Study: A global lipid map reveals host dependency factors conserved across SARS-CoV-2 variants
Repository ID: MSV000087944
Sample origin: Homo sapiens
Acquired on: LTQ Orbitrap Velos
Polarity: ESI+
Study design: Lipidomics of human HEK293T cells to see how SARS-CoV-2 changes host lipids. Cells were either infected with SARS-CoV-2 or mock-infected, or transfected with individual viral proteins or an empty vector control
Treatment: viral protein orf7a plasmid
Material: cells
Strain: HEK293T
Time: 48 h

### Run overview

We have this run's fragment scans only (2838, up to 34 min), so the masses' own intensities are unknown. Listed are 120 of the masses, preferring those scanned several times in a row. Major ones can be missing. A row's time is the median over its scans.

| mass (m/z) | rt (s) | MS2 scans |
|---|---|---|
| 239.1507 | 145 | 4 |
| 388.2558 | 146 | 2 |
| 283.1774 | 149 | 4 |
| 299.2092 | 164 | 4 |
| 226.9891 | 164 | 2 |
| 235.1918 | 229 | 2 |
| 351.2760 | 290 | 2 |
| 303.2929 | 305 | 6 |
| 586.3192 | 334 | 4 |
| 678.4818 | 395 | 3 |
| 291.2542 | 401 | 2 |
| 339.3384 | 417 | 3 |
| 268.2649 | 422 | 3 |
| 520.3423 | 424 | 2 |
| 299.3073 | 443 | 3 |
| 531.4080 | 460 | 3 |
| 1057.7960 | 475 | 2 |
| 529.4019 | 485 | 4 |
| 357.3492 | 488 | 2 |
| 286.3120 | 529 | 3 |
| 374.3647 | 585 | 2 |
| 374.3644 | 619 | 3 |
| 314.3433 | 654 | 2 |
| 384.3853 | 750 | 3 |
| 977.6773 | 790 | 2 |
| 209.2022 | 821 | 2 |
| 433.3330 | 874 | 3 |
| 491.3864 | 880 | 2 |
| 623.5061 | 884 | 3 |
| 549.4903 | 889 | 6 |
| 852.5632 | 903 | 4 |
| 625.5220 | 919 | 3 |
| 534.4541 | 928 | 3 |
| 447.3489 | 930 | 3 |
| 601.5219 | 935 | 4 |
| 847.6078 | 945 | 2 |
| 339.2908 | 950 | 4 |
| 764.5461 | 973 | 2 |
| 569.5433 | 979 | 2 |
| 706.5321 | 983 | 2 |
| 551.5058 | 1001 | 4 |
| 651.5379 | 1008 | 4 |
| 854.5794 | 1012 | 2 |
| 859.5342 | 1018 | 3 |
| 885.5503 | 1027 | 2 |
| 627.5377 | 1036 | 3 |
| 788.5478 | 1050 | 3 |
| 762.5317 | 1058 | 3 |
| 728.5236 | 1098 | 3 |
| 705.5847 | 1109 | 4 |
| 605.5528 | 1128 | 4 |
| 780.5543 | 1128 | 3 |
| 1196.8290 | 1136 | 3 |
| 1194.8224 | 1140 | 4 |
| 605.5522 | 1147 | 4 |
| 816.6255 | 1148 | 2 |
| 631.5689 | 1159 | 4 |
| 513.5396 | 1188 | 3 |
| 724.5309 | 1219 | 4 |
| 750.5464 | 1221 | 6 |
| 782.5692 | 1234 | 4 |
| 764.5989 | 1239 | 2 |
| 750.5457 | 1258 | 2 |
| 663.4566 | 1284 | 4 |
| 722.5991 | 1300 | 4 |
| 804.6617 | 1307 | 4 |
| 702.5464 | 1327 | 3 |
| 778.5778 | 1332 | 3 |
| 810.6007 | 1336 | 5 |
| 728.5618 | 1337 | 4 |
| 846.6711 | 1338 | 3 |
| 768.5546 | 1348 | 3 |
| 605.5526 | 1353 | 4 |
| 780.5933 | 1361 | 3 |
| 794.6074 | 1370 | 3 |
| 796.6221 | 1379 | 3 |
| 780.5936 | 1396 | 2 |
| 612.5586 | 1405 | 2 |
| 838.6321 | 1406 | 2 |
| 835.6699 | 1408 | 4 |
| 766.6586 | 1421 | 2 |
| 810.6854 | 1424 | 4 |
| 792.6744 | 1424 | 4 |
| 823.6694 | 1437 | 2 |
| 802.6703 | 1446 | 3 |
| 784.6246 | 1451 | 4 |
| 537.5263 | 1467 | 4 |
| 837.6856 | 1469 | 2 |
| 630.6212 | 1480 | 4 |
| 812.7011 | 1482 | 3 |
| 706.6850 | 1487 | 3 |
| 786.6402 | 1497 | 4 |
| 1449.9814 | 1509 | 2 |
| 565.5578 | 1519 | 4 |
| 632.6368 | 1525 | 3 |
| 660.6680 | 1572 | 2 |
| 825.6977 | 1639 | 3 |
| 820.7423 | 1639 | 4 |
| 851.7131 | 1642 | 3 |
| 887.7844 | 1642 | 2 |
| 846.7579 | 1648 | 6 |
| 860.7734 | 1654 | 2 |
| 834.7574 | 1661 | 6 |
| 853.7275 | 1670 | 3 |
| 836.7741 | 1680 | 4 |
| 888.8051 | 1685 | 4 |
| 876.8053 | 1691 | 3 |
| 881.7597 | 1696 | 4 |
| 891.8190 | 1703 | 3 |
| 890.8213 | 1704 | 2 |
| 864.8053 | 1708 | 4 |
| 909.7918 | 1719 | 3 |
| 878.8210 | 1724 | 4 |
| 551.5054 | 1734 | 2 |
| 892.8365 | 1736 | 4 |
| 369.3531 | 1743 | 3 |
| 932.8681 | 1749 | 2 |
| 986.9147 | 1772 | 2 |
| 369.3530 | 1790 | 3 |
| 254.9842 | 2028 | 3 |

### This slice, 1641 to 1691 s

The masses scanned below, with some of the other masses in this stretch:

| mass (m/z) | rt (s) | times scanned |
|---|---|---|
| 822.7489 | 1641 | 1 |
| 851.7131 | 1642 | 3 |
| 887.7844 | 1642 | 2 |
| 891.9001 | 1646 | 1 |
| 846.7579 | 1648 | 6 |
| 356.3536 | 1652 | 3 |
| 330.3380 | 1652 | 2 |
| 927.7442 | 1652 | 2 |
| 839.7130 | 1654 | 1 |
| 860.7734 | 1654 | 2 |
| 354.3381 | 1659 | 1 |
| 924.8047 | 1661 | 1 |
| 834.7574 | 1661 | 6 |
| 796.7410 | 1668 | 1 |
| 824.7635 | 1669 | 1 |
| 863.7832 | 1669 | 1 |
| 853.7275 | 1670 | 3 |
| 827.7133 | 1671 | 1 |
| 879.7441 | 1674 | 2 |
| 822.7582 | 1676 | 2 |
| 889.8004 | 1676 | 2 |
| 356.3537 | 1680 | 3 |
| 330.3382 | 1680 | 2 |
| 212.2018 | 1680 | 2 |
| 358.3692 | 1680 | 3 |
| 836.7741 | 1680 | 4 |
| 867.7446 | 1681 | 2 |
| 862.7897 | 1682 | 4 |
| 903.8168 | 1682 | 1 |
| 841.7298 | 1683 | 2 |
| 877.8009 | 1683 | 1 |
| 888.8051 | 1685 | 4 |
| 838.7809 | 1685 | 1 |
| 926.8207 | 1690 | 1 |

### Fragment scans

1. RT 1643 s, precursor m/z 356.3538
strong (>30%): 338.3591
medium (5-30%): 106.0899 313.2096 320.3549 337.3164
Ion formula probably C22H46NO2+. Much of the strong signal is not assigned to this ion.

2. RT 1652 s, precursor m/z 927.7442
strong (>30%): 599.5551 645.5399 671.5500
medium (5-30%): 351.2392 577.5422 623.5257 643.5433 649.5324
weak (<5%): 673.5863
Ion formula C59H100NaO6+; adduct and structure open. A better scan would help confirm this.

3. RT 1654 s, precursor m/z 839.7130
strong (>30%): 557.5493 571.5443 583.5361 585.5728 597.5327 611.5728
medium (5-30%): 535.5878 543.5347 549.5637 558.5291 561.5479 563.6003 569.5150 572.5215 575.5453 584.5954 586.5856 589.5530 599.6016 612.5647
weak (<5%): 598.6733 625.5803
Ion formula probably C52H96NaO6+. Another ion of the same compound would help confirm this.

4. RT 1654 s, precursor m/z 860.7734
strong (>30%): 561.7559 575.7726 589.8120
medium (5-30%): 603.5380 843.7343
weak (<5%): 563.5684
Ion formula probably C54H102NO6+. Much of the strong signal is not assigned to this ion.

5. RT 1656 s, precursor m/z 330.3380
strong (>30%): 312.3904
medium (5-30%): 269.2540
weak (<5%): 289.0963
Ion formula C20H44NO2+; adduct and structure open. Much of the strong signal is not assigned to this ion.

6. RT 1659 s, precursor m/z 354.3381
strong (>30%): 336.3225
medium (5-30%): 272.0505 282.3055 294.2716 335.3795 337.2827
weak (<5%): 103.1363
Ion formula probably C22H44NO2+.

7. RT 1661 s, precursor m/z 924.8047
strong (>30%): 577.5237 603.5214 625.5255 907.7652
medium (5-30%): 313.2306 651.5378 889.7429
Ion formula C59H106NO6+; adduct and structure open. A better scan would help confirm this.

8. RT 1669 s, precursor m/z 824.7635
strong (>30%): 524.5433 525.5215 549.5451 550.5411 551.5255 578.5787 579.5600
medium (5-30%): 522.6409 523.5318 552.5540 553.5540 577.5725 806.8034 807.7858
Ion formula probably C51H100NO6+. The selected precursor is its M+2 isotope peak.

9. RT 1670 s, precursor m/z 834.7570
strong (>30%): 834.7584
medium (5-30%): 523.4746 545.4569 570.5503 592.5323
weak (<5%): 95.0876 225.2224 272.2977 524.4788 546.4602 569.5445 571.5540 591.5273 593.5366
Ion formula probably C52H100NO6+. A better scan would help confirm this.

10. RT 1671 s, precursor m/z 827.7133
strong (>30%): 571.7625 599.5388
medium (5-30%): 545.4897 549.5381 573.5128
Ion formula C51H96NaO6+; adduct and structure open. A better scan would help confirm this. Much of the strong signal is not assigned to this ion.

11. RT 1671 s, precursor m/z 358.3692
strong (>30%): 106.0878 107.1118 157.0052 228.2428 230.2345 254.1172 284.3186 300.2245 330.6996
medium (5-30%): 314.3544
Ion formula probably C22H48NO2+.

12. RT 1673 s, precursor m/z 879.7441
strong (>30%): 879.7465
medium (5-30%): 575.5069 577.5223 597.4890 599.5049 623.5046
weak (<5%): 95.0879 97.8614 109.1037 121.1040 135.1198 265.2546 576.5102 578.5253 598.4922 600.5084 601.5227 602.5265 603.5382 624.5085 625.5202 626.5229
Likely formula C55H100O6 ([M+Na]+, ion C55H100NaO6+). Estimated probability 0.98. Likely class: Glycerolipids.

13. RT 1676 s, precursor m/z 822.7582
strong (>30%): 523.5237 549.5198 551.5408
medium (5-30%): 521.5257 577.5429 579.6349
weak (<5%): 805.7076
Ion formula probably C51H100NO6+.

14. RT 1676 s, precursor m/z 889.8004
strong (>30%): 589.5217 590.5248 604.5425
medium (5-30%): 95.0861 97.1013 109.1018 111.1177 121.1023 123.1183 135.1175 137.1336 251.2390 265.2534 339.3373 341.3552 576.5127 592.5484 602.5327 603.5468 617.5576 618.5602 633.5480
Ion formula probably C55H105N2O6+. Another ion of the same compound would help confirm this. Estimated probability 0.76.

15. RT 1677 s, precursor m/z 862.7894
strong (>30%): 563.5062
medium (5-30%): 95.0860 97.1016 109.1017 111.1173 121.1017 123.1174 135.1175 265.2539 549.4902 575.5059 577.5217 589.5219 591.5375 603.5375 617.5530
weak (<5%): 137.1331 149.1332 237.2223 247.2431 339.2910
Assigned ions: 591.5375 C38H71O4+, 563.5062 C36H67O4+. Level 3: TG 51:2 | C54H100O6 | [M+NH4]+.

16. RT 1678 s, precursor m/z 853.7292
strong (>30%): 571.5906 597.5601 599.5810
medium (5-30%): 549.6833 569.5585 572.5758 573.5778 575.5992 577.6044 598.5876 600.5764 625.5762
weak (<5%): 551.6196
Likely formula C53H98O6 ([M+Na]+, ion C53H98NaO6+). Estimated probability 0.89. Likely class: Glycerolipids. A better scan would help confirm this.

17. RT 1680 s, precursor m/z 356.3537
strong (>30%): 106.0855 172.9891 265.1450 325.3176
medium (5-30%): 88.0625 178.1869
Ion formula probably C22H46NO2+. Much of the strong signal is not assigned to this ion.

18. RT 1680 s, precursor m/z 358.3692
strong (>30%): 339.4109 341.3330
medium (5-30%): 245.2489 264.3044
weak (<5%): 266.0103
Ion formula C22H48NO2+; adduct and structure open.

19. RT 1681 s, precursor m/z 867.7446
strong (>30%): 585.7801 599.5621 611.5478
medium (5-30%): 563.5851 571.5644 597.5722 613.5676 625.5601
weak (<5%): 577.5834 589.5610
Appears at about the same time as scan 15, and together they fit one molecule, C54H100O6, as [M+NH4]+ there and [M+Na]+ here. So this ion is probably C54H100NaO6+.

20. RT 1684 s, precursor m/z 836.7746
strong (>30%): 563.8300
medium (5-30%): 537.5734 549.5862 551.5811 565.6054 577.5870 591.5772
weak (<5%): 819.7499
Ion formula probably C52H102NO6+. A better scan would help confirm this. Much of the strong signal is not assigned to this ion.

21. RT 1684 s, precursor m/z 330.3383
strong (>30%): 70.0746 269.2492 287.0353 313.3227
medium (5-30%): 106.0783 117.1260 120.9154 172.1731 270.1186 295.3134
Ion formula probably C20H44NO2+. Much of the strong signal is not assigned to this ion.

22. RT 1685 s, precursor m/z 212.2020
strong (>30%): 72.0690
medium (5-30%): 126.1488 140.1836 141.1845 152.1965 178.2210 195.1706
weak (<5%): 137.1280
Ion formula C13H26NO+; adduct and structure open. A better scan would help confirm this. Much of the strong signal is not assigned to this ion.

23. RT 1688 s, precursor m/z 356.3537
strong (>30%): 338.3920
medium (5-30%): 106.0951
Ion formula C22H46NO2+; adduct and structure open. Much of the strong signal is not assigned to this ion.

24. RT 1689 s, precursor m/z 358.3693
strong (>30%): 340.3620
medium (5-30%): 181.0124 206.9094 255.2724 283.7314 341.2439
Ion formula probably C22H48NO2+.

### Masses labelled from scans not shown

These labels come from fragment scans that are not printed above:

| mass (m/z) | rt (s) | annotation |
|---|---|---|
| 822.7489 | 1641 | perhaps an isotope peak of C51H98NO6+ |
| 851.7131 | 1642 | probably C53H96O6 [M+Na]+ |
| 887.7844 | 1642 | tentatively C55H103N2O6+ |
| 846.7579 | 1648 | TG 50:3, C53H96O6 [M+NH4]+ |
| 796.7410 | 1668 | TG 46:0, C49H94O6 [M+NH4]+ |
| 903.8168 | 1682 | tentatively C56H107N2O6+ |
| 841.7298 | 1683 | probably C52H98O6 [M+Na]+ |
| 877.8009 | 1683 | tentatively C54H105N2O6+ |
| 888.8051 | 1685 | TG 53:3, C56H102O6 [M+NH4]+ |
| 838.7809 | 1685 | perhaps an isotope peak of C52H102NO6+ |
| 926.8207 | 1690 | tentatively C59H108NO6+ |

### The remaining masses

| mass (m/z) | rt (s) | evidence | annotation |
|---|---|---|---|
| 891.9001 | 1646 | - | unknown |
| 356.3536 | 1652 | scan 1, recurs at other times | tentatively C22H46NO2+ (the spectrum may be mixed) (perhaps background, or a peak's tail) |
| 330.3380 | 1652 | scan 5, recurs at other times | probably C20H44NO2+ (the spectrum may be mixed) (perhaps background, or a peak's tail) |
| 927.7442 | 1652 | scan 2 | probably C59H100NaO6+ |
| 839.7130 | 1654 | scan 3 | tentatively C52H96NaO6+ |
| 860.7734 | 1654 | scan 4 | tentatively C54H102NO6+ (the spectrum may be mixed) |
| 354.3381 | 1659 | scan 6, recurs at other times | tentatively C22H44NO2+ (perhaps background, or a peak's tail) |
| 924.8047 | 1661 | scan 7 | probably C59H106NO6+ |
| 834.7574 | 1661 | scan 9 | tentatively C52H100NO6+ |
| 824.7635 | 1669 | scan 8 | perhaps an isotope peak of C51H100NO6+ |
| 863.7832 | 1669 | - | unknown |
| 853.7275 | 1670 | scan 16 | probably C53H98O6 [M+Na]+ |
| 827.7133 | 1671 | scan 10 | probably C51H96NaO6+ (the spectrum may be mixed) |
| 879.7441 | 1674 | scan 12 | probably C55H100O6 [M+Na]+ |
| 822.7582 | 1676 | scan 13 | tentatively C51H100NO6+ |
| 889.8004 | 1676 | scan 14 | tentatively C55H105N2O6+ |
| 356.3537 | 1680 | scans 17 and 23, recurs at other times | tentatively C22H46NO2+ (the spectrum may be mixed) (perhaps background, or a peak's tail) |
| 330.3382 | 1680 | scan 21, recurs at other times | tentatively C20H44NO2+ (the spectrum may be mixed) (perhaps background, or a peak's tail) |
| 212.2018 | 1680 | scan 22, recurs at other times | probably C13H26NO+ (the spectrum may be mixed) (perhaps background, or a peak's tail) |
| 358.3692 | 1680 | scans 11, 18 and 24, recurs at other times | tentatively C22H48NO2+ (perhaps background, or a peak's tail) |
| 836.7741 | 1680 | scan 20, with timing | probably [M+NH4]+ of the molecule that gives 841.7298 (C52H98O6) |
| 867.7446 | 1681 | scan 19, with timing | probably [M+Na]+ of the molecule that gives 862.7897 (TG 51:2) |
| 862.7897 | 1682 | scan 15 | TG 51:2, C54H100O6 [M+NH4]+ |

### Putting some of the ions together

- At 1682 s, 2 masses probably come from one molecule, TG 51:2 (C54H100O6): 862.7897 [M+NH4]+ and 867.7446 [M+Na]+.
- At 1683 s, 2 masses probably come from one molecule, C52H98O6: 841.7298 [M+Na]+ and 836.7741 [M+NH4]+.